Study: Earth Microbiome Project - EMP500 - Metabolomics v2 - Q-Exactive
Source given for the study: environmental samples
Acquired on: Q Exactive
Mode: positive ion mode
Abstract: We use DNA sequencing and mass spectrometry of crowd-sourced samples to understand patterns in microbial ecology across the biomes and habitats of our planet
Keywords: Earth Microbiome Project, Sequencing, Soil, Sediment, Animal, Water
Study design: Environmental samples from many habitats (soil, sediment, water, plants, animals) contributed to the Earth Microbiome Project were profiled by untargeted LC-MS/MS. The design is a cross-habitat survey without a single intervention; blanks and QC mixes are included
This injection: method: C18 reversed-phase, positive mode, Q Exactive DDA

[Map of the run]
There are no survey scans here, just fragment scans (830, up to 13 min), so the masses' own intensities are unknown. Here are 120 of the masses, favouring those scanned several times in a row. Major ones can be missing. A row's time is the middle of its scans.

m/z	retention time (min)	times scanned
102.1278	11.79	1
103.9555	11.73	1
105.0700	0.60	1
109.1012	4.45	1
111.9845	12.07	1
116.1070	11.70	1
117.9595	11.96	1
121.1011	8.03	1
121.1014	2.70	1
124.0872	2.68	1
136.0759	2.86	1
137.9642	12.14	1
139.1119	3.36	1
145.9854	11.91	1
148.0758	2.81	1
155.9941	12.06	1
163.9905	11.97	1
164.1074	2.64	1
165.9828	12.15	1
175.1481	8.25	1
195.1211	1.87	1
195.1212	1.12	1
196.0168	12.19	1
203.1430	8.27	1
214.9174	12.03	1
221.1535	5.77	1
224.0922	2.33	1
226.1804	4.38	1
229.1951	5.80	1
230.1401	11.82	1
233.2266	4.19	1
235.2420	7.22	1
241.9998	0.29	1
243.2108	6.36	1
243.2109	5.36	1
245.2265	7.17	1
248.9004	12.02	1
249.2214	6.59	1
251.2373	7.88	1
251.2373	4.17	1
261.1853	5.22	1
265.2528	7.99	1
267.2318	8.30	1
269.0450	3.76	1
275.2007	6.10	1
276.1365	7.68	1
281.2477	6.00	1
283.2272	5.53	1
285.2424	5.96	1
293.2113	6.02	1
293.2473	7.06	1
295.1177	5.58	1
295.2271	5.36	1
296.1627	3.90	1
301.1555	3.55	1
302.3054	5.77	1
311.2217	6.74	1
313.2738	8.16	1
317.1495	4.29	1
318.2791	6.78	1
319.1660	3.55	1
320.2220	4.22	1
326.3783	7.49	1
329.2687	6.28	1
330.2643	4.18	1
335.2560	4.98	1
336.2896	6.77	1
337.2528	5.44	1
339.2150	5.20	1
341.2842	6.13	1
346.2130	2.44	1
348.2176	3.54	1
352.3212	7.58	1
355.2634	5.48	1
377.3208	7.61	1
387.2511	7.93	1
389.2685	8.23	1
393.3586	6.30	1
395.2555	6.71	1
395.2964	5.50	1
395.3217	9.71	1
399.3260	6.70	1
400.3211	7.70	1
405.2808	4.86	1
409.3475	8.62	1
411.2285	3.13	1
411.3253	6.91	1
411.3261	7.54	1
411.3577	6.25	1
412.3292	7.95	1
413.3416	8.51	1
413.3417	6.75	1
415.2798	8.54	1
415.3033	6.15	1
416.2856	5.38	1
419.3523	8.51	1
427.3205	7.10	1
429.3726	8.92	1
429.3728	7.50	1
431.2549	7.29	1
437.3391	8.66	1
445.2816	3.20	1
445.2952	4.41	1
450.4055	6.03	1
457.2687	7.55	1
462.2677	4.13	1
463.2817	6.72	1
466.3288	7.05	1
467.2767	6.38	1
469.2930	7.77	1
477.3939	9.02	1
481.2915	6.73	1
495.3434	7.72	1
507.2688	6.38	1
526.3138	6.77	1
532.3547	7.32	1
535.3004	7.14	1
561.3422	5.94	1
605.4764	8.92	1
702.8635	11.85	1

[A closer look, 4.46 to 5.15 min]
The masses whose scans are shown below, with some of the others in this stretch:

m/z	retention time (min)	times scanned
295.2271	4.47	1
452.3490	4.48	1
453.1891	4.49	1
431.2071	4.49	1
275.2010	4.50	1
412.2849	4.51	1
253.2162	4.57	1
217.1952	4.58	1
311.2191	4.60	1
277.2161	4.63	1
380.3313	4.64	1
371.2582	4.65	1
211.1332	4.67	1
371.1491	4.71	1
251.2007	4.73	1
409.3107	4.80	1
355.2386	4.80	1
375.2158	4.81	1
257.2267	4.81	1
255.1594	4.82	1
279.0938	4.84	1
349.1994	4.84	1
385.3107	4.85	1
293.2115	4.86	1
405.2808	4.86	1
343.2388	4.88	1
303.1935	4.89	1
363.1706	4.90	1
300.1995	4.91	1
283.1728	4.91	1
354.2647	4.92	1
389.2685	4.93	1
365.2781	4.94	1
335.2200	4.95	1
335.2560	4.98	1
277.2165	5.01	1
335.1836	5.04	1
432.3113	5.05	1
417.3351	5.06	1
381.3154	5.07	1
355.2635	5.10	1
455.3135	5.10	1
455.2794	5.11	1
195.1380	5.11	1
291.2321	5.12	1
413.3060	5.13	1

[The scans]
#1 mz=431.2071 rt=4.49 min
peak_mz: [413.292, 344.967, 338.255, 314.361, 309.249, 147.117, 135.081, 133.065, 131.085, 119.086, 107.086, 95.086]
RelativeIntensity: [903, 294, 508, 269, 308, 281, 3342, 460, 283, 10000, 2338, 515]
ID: Ion formula C24H31O7+; adduct and structure open. (p = 0.98).
Annotated peaks: 95.086 C7H11+; 107.086 C8H11+; 119.086 C9H11+; 133.065 C9H9O+; 135.081 C9H11O+

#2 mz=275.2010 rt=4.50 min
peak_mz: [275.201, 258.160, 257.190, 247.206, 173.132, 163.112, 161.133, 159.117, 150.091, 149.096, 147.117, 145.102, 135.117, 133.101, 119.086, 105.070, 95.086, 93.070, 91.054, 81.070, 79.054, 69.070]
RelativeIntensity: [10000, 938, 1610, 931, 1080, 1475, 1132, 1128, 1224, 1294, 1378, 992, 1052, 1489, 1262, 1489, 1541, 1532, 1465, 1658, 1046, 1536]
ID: Ion formula C18H27O2+; adduct and structure open. (p = 1.00).
Annotated peaks: 69.070 C5H9+; 79.054 C6H7+; 81.070 C6H9+; 91.054 C7H7+; 93.070 C7H9+; 95.086 C7H11+; 105.070 C8H9+; 119.086 C9H11+; 133.101 C10H13+; 135.117 C10H15+; 145.102 C11H13+; 147.117 C11H15+; 149.096 C10H13O+; 159.117 C12H15+; 161.133 C12H17+; 163.112 C11H15O+; 173.132 C13H17+; 247.206 C17H27O+ (CO lost); 257.190 C18H25O+ (H2O lost); 275.201 C18H27O2+ (precursor)

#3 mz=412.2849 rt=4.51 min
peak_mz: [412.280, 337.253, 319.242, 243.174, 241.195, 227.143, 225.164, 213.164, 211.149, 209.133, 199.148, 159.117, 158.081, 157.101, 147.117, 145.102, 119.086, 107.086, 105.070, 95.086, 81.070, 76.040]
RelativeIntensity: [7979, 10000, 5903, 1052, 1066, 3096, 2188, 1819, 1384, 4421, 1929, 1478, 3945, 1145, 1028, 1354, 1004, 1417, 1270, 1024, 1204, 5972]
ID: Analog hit: glycodeoxycholic acid | CC(CCC(=O)NCC(=O)O)C1CCC2C3CCC4CC(O)CCC4(C)C3CC(O)C12C | [M+H-2H2O]+ | delta -2.0157 | -H2. Ion formula C26H38NO3+. The link is tentative.
Annotated peaks: 76.040 C2H6NO2+; 81.070 C6H9+; 95.086 C7H11+; 105.070 C8H9+; 107.086 C8H11+; 119.086 C9H11+; 145.102 C11H13+; 147.117 C11H15+; 157.101 C12H13+; 158.081 C7H12NO3+; 159.117 C12H15+; 199.148 C15H19+; 209.133 C16H17+; 211.149 C16H19+; 213.164 C16H21+; 225.164 C17H21+; 227.143 C16H19O+; 241.195 C18H25+; 243.174 C17H23O+; 319.242 C24H31+ (C2H7NO3 lost); 337.253 C24H33O+ (C2H5NO2 lost); 412.280 C26H38NO3+ (precursor)

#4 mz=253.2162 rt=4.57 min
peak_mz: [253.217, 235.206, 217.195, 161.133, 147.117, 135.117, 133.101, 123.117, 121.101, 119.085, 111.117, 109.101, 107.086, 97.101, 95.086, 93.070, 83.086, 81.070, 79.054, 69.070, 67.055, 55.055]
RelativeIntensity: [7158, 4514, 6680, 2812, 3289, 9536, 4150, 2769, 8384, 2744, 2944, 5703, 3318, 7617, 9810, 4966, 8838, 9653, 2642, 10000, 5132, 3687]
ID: Ion formula C16H29O2+; adduct and structure open. (p = 1.00). Likely class: Fatty Acyls.
Annotated peaks: 55.055 C4H7+; 67.055 C5H7+; 69.070 C5H9+; 79.054 C6H7+; 81.070 C6H9+; 83.086 C6H11+; 93.070 C7H9+; 95.086 C7H11+; 97.101 C7H13+; 107.086 C8H11+; 109.101 C8H13+; 111.117 C8H15+; 119.085 C9H11+; 123.117 C9H15+; 133.101 C10H13+; 135.117 C10H15+; 217.195 C16H25+ (2 H2O lost); 235.206 C16H27O+ (H2O lost); 253.217 C16H29O2+ (precursor)

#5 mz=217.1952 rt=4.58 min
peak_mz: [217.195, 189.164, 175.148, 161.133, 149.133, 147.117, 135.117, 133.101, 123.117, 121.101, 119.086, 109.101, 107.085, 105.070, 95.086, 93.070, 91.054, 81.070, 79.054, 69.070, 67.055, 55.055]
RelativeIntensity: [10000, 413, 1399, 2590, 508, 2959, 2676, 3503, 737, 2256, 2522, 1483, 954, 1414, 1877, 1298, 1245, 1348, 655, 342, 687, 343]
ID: Ion formula C16H25+; adduct and structure open. (p = 1.00).
Annotated peaks: 55.055 C4H7+; 67.055 C5H7+; 69.070 C5H9+; 79.054 C6H7+; 81.070 C6H9+; 91.054 C7H7+; 93.070 C7H9+; 95.086 C7H11+; 105.070 C8H9+; 107.085 C8H11+; 109.101 C8H13+; 119.086 C9H11+ (C7H14 lost); 123.117 C9H15+ (C7H10 lost); 133.101 C10H13+ (C6H12 lost); 135.117 C10H15+ (C6H10 lost); 147.117 C11H15+ (C5H10 lost); 149.133 C11H17+ (C5H8 lost); 161.133 C12H17+ (C4H8 lost); 175.148 C13H19+ (C3H6 lost); 189.164 C14H21+ (C2H4 lost); 217.195 C16H25+ (precursor)

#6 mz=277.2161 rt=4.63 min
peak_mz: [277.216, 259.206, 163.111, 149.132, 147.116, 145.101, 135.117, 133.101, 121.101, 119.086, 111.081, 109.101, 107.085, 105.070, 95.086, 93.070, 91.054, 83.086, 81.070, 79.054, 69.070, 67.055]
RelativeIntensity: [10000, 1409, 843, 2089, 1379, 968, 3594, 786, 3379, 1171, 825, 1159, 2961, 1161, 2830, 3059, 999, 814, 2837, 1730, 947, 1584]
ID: Ion formula C18H29O2+; adduct and structure open. (p = 1.00).
Annotated peaks: 67.055 C5H7+; 69.070 C5H9+; 79.054 C6H7+; 81.070 C6H9+; 83.086 C6H11+; 91.054 C7H7+; 93.070 C7H9+; 95.086 C7H11+; 105.070 C8H9+; 107.085 C8H11+; 109.101 C8H13+; 111.081 C7H11O+; 119.086 C9H11+; 133.101 C10H13+; 135.117 C10H15+; 145.101 C11H13+; 147.116 C11H15+; 149.132 C11H17+; 163.111 C11H15O+; 259.206 C18H27O+ (H2O lost); 277.216 C18H29O2+ (precursor)

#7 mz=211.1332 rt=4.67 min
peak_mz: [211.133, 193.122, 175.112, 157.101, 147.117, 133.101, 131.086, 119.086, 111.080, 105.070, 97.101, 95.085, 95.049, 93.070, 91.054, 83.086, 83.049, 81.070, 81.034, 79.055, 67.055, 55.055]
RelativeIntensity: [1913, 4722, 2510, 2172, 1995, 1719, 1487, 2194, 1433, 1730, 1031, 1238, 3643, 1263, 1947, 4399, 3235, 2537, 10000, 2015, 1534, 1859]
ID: Ion formula C12H19O3+; adduct and structure open. (p = 1.00).
Annotated peaks: 55.055 C4H7+; 67.055 C5H7+; 79.055 C6H7+; 81.034 C5H5O+; 81.070 C6H9+; 83.049 C5H7O+; 83.086 C6H11+; 91.054 C7H7+; 93.070 C7H9+; 95.049 C6H7O+; 95.085 C7H11+; 97.101 C7H13+; 105.070 C8H9+; 111.080 C7H11O+; 119.086 C9H11+ (C3H8O3 lost); 131.086 C10H11+; 133.101 C10H13+ (C2H6O3 lost); 147.117 C11H15+ (CH2O2 + H2O lost); 157.101 C12H13+ (3 H2O lost); 175.112 C12H15O+ (2 H2O lost); 193.122 C12H17O2+ (H2O lost); 211.133 C12H19O3+ (precursor)

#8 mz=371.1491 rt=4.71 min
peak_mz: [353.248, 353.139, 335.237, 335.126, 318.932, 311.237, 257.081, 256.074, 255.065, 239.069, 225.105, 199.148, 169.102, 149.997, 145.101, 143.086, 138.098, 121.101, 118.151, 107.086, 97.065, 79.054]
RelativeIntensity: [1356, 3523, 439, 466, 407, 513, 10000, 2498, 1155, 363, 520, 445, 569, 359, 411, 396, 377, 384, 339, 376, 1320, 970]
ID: Tentative composition C21H23O6+. (p = 0.67).
Annotated peaks: 79.054 C6H7+; 97.065 C6H9O+; 145.101 C11H13+; 169.102 C13H13+; 199.148 C15H19+; 255.065 C15H11O4+; 256.074 C15H12O4+•; 257.081 C15H13O4+; 353.139 C21H21O5+ (H2O lost)

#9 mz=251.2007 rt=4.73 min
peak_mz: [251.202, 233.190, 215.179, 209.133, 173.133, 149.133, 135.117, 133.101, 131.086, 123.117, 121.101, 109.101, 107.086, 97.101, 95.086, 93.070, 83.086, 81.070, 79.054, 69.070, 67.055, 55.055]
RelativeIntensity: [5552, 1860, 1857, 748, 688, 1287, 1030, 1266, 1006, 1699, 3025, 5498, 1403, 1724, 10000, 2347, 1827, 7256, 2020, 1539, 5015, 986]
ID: Ion formula C16H27O2+; adduct and structure open. (p = 1.00). Likely class: Fatty Acyls.
Annotated peaks: 55.055 C4H7+; 67.055 C5H7+; 69.070 C5H9+; 79.054 C6H7+; 81.070 C6H9+; 83.086 C6H11+; 93.070 C7H9+; 95.086 C7H11+; 97.101 C7H13+; 107.086 C8H11+; 109.101 C8H13+; 123.117 C9H15+; 131.086 C10H11+; 133.101 C10H13+; 135.117 C10H15+; 149.133 C11H17+; 173.133 C13H17+; 215.179 C16H23+ (2 H2O lost); 233.190 C16H25O+ (H2O lost); 251.202 C16H27O2+ (precursor)

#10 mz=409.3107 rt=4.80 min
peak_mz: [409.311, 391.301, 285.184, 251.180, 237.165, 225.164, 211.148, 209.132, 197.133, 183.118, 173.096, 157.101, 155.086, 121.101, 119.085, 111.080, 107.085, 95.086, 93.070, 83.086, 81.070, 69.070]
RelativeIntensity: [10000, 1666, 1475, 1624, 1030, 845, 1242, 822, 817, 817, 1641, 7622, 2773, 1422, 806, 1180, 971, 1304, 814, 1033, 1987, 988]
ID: Ion formula C28H41O2+; adduct and structure open. (p = 0.99).
Annotated peaks: 69.070 C5H9+; 81.070 C6H9+; 83.086 C6H11+; 93.070 C7H9+; 95.086 C7H11+; 107.085 C8H11+; 111.080 C7H11O+; 119.085 C9H11+; 155.086 C12H11+; 157.101 C12H13+; 173.096 C12H13O+; 183.118 C14H15+; 197.133 C15H17+; 209.132 C16H17+; 211.148 C16H19+; 225.164 C17H21+; 237.165 C18H21+; 251.180 C19H23+; 391.301 C28H39O+ (H2O lost); 409.311 C28H41O2+ (precursor)

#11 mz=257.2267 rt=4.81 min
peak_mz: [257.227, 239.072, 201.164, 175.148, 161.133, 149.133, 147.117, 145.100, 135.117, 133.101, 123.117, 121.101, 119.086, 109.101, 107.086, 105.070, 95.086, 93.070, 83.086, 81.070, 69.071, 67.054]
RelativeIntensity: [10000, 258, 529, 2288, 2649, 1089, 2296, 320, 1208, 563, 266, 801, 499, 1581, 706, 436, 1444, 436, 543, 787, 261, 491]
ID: Ion formula C19H29+; adduct and structure open. (p = 1.00).
Annotated peaks: 67.054 C5H7+; 69.071 C5H9+; 81.070 C6H9+; 83.086 C6H11+; 93.070 C7H9+; 95.086 C7H11+; 105.070 C8H9+; 107.086 C8H11+; 109.101 C8H13+; 119.086 C9H11+; 123.117 C9H15+; 133.101 C10H13+; 135.117 C10H15+; 145.100 C11H13+; 147.117 C11H15+; 149.133 C11H17+; 161.133 C12H17+ (C7H12 lost); 175.148 C13H19+ (C6H10 lost); 201.164 C15H21+ (C4H8 lost); 257.227 C19H29+ (precursor)

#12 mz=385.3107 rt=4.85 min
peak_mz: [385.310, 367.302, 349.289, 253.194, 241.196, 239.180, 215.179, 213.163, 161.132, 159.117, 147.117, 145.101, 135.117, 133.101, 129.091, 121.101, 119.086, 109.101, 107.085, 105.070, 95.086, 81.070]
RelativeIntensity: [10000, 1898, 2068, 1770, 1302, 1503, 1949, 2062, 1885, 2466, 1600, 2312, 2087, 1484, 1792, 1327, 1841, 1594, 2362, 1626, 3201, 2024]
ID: Ion formula C26H41O2+; adduct and structure open. (p = 1.00). Likely class: Steroids and steroid derivatives.
Annotated peaks: 81.070 C6H9+; 95.086 C7H11+; 105.070 C8H9+; 107.085 C8H11+; 109.101 C8H13+; 119.086 C9H11+; 129.091 C7H13O2+; 133.101 C10H13+; 135.117 C10H15+; 145.101 C11H13+; 147.117 C11H15+; 159.117 C12H15+; 161.132 C12H17+; 213.163 C16H21+; 215.179 C16H23+; 239.180 C18H23+; 241.196 C18H25+; 349.289 C26H37+ (2 H2O lost); 385.310 C26H41O2+ (precursor)

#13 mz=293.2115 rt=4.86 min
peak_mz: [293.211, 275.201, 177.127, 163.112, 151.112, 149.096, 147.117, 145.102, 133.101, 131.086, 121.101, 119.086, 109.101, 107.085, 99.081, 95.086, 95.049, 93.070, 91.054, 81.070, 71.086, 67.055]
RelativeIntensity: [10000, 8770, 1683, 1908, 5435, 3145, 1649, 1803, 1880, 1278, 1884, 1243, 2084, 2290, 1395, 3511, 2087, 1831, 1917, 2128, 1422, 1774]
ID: Ion formula C18H29O3+; adduct and structure open. (p = 1.00). Likely class: Fatty Acyls.
Annotated peaks: 67.055 C5H7+; 71.086 C5H11+; 81.070 C6H9+; 91.054 C7H7+; 93.070 C7H9+; 95.049 C6H7O+; 95.086 C7H11+; 99.081 C6H11O+; 107.085 C8H11+; 109.101 C8H13+; 119.086 C9H11+; 131.086 C10H11+; 133.101 C10H13+; 145.102 C11H13+; 147.117 C11H15+; 149.096 C10H13O+; 151.112 C10H15O+; 163.112 C11H15O+; 177.127 C12H17O+; 275.201 C18H27O2+ (H2O lost); 293.211 C18H29O3+ (precursor)

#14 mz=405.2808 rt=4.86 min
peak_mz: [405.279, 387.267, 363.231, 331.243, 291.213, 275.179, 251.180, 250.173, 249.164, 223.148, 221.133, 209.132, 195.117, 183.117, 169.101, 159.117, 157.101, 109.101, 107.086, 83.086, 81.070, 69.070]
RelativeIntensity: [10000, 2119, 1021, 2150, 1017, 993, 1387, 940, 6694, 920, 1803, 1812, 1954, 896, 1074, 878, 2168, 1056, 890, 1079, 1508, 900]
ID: Low-mass fragments fit 169.101 C13H13+, 159.117 C12H15+, 157.101 C12H13+, 109.101 C8H13+, 107.086 C8H11+, 83.086 C6H11+, 81.070 C6H9+, 69.070 C5H9+.

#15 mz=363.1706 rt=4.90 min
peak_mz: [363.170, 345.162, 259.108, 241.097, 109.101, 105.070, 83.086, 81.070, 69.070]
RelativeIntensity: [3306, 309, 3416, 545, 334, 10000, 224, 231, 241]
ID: Tentative composition C22H23N2O3+. (p = 0.78).
Annotated peaks: 105.070 C8H9+; 241.097 C14H13N2O2+; 259.108 C14H15N2O3+; 363.170 C22H23N2O3+ (precursor)

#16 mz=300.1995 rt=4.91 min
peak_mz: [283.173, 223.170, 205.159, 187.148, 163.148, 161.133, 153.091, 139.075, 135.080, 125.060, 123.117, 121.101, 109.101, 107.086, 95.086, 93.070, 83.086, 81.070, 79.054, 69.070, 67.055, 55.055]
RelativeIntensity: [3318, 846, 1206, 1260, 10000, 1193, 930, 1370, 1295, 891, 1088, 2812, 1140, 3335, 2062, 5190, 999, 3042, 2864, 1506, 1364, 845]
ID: Ion formula C16H30NO2S+; adduct and structure open. (p = 0.93).
Annotated peaks: 55.055 C4H7+; 67.055 C5H7+; 69.070 C5H9+; 79.054 C6H7+; 81.070 C6H9+; 83.086 C6H11+; 93.070 C7H9+; 95.086 C7H11+; 107.086 C8H11+; 109.101 C8H13+; 123.117 C9H15+; 125.060 C7H9O2+; 135.080 C9H11O+; 139.075 C8H11O2+; 153.091 C9H13O2+; 161.133 C12H17+; 163.148 C12H19+; 187.148 C14H19+; 205.159 C14H21O+; 223.170 C14H23O2+ (C2H7NS lost); 283.173 C16H27O2S+ (NH3 lost)

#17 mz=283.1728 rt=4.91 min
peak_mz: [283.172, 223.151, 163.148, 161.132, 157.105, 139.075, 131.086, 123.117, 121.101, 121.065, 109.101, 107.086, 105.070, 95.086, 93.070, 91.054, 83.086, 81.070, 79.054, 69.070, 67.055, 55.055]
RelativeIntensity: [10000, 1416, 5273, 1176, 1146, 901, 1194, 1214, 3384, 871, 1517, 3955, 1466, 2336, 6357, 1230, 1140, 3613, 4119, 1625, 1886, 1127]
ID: Ion formula C16H27O2S+; adduct and structure open. This ion alone may not settle the call. (p = 0.92).
Annotated peaks: 55.055 C4H7+; 67.055 C5H7+; 69.070 C5H9+; 79.054 C6H7+; 81.070 C6H9+; 83.086 C6H11+; 91.054 C7H7+; 93.070 C7H9+; 95.086 C7H11+; 105.070 C8H9+; 107.086 C8H11+; 109.101 C8H13+; 121.065 C8H9O+; 123.117 C9H15+; 131.086 C10H11+; 139.075 C8H11O2+; 157.105 C9H17S+; 161.132 C12H17+; 163.148 C12H19+; 223.151 C14H23S+ (C2H4O2 lost); 283.172 C16H27O2S+ (precursor)

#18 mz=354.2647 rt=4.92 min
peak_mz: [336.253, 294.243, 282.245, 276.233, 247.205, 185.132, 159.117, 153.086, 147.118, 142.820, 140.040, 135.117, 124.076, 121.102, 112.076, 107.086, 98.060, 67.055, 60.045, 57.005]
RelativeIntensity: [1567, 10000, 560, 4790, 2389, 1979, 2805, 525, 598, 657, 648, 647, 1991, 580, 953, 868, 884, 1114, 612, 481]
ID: Tentative composition C20H36NO4+. (p = 0.67).
Annotated peaks: 60.045 C2H6NO+; 67.055 C5H7+; 98.060 C5H8NO+; 107.086 C8H11+; 112.076 C6H10NO+; 124.076 C7H10NO+; 135.117 C10H15+; 159.117 C12H15+; 185.132 C14H17+; 247.205 C17H27O+; 276.233 C18H30NO+ (C2H6O3 lost); 294.243 C18H32NO2+ (C2H4O2 lost); 336.253 C20H34NO3+ (H2O lost)

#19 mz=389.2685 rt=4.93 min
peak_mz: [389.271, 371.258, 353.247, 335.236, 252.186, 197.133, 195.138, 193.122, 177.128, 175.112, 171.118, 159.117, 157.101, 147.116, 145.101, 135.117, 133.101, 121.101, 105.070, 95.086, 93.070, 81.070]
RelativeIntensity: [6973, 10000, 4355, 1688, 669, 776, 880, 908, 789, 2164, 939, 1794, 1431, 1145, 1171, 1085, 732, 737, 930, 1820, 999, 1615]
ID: Ion formula C24H37O4+; adduct and structure open. (p = 1.00). Likely class: Steroids and steroid derivatives.
Structure candidates, most likely first: 3beta-Hydroxy-7-oxochol-5-en-24-oic Acid, CC(CCC(=O)O)C1CCC2C3C(=O)C=C4CC(O)CCC4(C)C3CCC12C as [M+H]+ 0.21; CC(CCC(=O)O)C1CCC2C3C(=O)C(O)C4CC(O)CCC4(C)C3CCC12C as [M+H-H2O]+ 0.17; 3beta-Hydroxy-11-oxo-5beta-chol-8-en-24-oic Acid, CC(CCC(=O)O)C1CCC2C3=C(C(=O)CC21C)C1(C)CCC(O)CC1CC3 as [M+H]+ 0.07; 3,6-Diketocholanic acid, CC(CCC(=O)O)C1CCC2C3CC(=O)C4CC(=O)CCC4(C)C3CCC12C as [M+H]+ 0.06; other 0.49
Annotated peaks: 81.070 C6H9+; 93.070 C7H9+; 95.086 C7H11+; 105.070 C8H9+; 133.101 C10H13+; 135.117 C10H15+; 145.101 C11H13+; 147.116 C11H15+; 157.101 C12H13+; 159.117 C12H15+; 171.118 C13H15+; 175.112 C12H15O+; 177.128 C12H17O+; 193.122 C12H17O2+; 195.138 C12H19O2+; 197.133 C15H17+; 335.236 C24H31O+ (3 H2O lost); 353.247 C24H33O2+ (2 H2O lost); 371.258 C24H35O3+ (H2O lost); 389.271 C24H37O4+ (precursor)

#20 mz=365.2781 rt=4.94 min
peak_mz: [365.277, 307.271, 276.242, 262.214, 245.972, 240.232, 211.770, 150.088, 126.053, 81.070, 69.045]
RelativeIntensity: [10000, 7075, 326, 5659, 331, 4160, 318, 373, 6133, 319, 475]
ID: Lauramidopropyl betaine, CCCCCCCCCCCC(=O)NCCC[N+](C)(C)CC(=O)[O-] or a close isomer (C19H38N2O3, [M+Na]+). (p = 0.94). Likely class: Carboxylic acids and derivatives.
Annotated peaks: 69.045 C3H5N2+; 81.070 C6H9+; 126.053 C4H9NNaO2+; 150.088 C7H13NNaO+; 240.232 C15H30NO+; 262.214 C15H29NNaO+; 307.271 C17H36N2NaO+ (C2H2O2 lost); 365.277 C19H38N2NaO3+ (precursor)

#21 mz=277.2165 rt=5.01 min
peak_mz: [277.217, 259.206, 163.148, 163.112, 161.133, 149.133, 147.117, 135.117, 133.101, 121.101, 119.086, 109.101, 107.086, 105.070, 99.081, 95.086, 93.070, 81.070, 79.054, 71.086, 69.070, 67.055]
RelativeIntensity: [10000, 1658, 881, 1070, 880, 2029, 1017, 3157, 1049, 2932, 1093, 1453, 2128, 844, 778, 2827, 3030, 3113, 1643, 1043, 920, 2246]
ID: Ion formula C18H29O2+; adduct and structure open. (p = 1.00).
Annotated peaks: 67.055 C5H7+; 69.070 C5H9+; 71.086 C5H11+; 79.054 C6H7+; 81.070 C6H9+; 93.070 C7H9+; 95.086 C7H11+; 99.081 C6H11O+; 105.070 C8H9+; 107.086 C8H11+; 109.101 C8H13+; 119.086 C9H11+; 133.101 C10H13+; 135.117 C10H15+; 147.117 C11H15+; 149.133 C11H17+; 161.133 C12H17+; 163.112 C11H15O+; 163.148 C12H19+; 259.206 C18H27O+ (H2O lost); 277.217 C18H29O2+ (precursor)

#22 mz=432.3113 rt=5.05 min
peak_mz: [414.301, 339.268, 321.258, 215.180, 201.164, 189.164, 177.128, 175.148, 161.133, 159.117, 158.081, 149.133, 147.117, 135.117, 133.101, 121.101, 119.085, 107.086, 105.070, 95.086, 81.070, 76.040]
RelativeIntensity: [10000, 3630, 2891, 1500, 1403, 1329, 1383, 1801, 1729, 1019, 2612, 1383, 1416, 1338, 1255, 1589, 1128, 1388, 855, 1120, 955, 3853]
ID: Putatively Glycoursodeoxycholic acid (C26H43NO5, [M+H-H2O]+): CC(CCC(=O)NCC(=O)O)C1CCC2C3C(O)CC4CC(O)CCC4(C)C3CCC12C. Class: Lipids and lipid-like molecules / Steroids and steroid derivatives.
Annotated peaks: 76.040 C2H6NO2+; 81.070 C6H9+; 95.086 C7H11+; 105.070 C8H9+; 107.086 C8H11+; 119.085 C9H11+; 133.101 C10H13+; 135.117 C10H15+; 147.117 C11H15+; 149.133 C11H17+; 158.081 C7H12NO3+ (*C(C)CCC(=O)NCC(=O)O); 159.117 C12H15+; 161.133 C12H17+; 175.148 C13H19+; 177.128 C12H17O+; 189.164 C14H21+; 201.164 C15H21+; 215.180 C16H23+; 321.258 C24H33+; 339.268 C24H35O+ (C2H7NO3 lost); 414.301 C26H40NO3+ (H2O lost)

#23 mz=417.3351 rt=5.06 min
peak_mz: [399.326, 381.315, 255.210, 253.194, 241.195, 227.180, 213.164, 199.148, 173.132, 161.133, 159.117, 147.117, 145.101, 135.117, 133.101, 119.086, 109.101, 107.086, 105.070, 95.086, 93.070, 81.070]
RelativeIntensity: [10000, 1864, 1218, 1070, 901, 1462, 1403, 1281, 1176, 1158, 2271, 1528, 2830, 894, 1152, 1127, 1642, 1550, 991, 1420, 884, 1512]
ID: Ion C27H45O3+, likely [M+H-2H2O]+ of C27H48O5; structure open. (p = 0.88). Likely class: Steroids and steroid derivatives.
Structure candidates for C27H48O5 [M+H-2H2O]+, most likely first: CC(CO)CC(O)CC(C)C1CCC2C3C(O)CC4CC(O)CCC4(C)C3CC(O)C12C 0.06; Latimerol, CC(CCCC(CO)CO)C1CCC2C3C(O)CC4CC(O)CCC4(C)C3CC(O)C12C 0.05; 5beta-Bufol, CC(CCCC(C)(O)CO)C1CCC2C3C(O)CC4CC(O)CCC4(C)C3CC(O)C12C 0.04; other 0.85
Annotated peaks: 81.070 C6H9+; 93.070 C7H9+; 95.086 C7H11+; 105.070 C8H9+; 107.086 C8H11+; 109.101 C8H13+; 119.086 C9H11+; 133.101 C10H13+; 135.117 C10H15+; 145.101 C11H13+; 147.117 C11H15+; 159.117 C12H15+; 161.133 C12H17+; 173.132 C13H17+; 199.148 C15H19+; 213.164 C16H21+; 227.180 C17H23+; 241.195 C18H25+; 255.210 C19H27+; 381.315 C27H41O+ (2 H2O lost); 399.326 C27H43O2+ (H2O lost)

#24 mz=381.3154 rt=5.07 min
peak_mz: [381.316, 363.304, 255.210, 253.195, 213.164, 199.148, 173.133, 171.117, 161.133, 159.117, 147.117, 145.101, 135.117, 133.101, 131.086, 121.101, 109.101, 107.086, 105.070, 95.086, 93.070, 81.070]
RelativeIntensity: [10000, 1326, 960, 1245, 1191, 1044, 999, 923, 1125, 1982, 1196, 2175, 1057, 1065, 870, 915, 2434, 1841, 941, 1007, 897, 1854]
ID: Ion formula C27H41O+; adduct and structure open. (p = 1.00). Likely class: Steroids and steroid derivatives. May be an in-source fragment.
Annotated peaks: 81.070 C6H9+; 93.070 C7H9+; 95.086 C7H11+; 105.070 C8H9+; 107.086 C8H11+; 109.101 C8H13+; 131.086 C10H11+; 133.101 C10H13+; 135.117 C10H15+; 145.101 C11H13+; 147.117 C11H15+; 159.117 C12H15+; 161.133 C12H17+; 171.117 C13H15+; 173.133 C13H17+; 199.148 C15H19+; 213.164 C16H21+; 253.195 C19H25+; 255.210 C19H27+; 363.304 C27H39+ (H2O lost); 381.316 C27H41O+ (precursor)

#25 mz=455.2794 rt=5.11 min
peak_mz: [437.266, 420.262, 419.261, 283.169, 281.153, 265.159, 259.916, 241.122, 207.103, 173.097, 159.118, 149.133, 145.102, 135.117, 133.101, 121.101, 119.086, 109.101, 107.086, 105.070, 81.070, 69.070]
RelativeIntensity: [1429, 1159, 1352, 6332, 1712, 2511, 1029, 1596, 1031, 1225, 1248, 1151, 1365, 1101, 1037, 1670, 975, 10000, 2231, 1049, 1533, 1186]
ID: Ion formula C28H39O5+; adduct and structure open. (p = 0.95).
Annotated peaks: 69.070 C5H9+; 81.070 C6H9+; 105.070 C8H9+; 107.086 C8H11+; 109.101 C8H13+; 119.086 C9H11+; 133.101 C10H13+; 135.117 C10H15+; 145.102 C11H13+; 149.133 C11H17+; 159.118 C12H15+; 173.097 C12H13O+; 241.122 C16H17O2+; 265.159 C19H21O+; 281.153 C19H21O2+; 283.169 C19H23O2+

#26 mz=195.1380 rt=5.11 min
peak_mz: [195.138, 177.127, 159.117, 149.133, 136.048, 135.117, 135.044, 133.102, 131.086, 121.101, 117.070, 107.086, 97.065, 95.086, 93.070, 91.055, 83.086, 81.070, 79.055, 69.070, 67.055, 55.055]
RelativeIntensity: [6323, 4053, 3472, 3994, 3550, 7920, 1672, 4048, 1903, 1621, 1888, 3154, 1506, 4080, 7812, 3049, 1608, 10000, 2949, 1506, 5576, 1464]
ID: Ion formula C12H19O2+; adduct and structure open. (p = 1.00).
Annotated peaks: 55.055 C4H7+; 67.055 C5H7+; 69.070 C5H9+; 79.055 C6H7+; 81.070 C6H9+; 83.086 C6H11+; 91.055 C7H7+; 93.070 C7H9+; 95.086 C7H11+; 97.065 C6H9O+ (C6H10O lost); 107.086 C8H11+ (C4H8O2 lost); 117.070 C9H9+; 131.086 C10H11+; 133.102 C10H13+ (C2H6O2 lost); 135.117 C10H15+ (C2H4O2 lost); 149.133 C11H17+ (CH2O2 lost); 159.117 C12H15+ (2 H2O lost); 177.127 C12H17O+ (H2O lost); 195.138 C12H19O2+ (precursor)

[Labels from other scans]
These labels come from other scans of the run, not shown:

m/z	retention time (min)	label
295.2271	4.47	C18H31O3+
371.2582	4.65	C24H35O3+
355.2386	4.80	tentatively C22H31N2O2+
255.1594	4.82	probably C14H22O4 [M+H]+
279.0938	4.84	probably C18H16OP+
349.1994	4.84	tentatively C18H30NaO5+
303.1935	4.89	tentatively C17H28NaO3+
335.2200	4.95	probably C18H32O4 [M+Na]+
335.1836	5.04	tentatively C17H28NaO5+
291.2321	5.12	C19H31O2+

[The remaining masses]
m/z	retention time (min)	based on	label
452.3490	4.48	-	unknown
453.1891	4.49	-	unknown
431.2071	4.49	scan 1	C24H31O7+
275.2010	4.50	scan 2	C18H27O2+
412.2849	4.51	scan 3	C26H38NO3+
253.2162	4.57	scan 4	C16H29O2+
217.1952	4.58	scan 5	C16H25+
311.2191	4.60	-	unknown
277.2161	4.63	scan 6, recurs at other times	C18H29O2+ (perhaps background, or a peak's tail)
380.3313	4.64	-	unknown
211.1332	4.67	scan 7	C12H19O3+
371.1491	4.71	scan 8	tentatively C21H23O6+
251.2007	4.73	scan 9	C16H27O2+
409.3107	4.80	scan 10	C28H41O2+
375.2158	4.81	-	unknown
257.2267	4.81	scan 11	C19H29+
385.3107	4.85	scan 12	C26H41O2+
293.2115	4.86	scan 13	C18H29O3+
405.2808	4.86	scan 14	unknown
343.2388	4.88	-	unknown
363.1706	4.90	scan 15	tentatively C22H23N2O3+
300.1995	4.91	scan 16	C16H30NO2S+
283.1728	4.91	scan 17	probably C16H27O2S+
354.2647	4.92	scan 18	tentatively C20H36NO4+
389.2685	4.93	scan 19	C24H37O4+
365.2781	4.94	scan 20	Lauramidopropyl betaine or an isomer, C19H38N2O3 [M+Na]+, usually a lab contaminant
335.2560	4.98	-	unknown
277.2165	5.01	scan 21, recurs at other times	C18H29O2+ (perhaps background, or a peak's tail)
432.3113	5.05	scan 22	putatively Glycoursodeoxycholic acid, C26H43NO5 [M+H-H2O]+
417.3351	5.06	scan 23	probably C27H48O5 [M+H-2H2O]+
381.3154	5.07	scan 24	C27H41O+
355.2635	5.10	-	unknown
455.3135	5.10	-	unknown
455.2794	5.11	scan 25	C28H39O5+
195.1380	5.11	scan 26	C12H19O2+
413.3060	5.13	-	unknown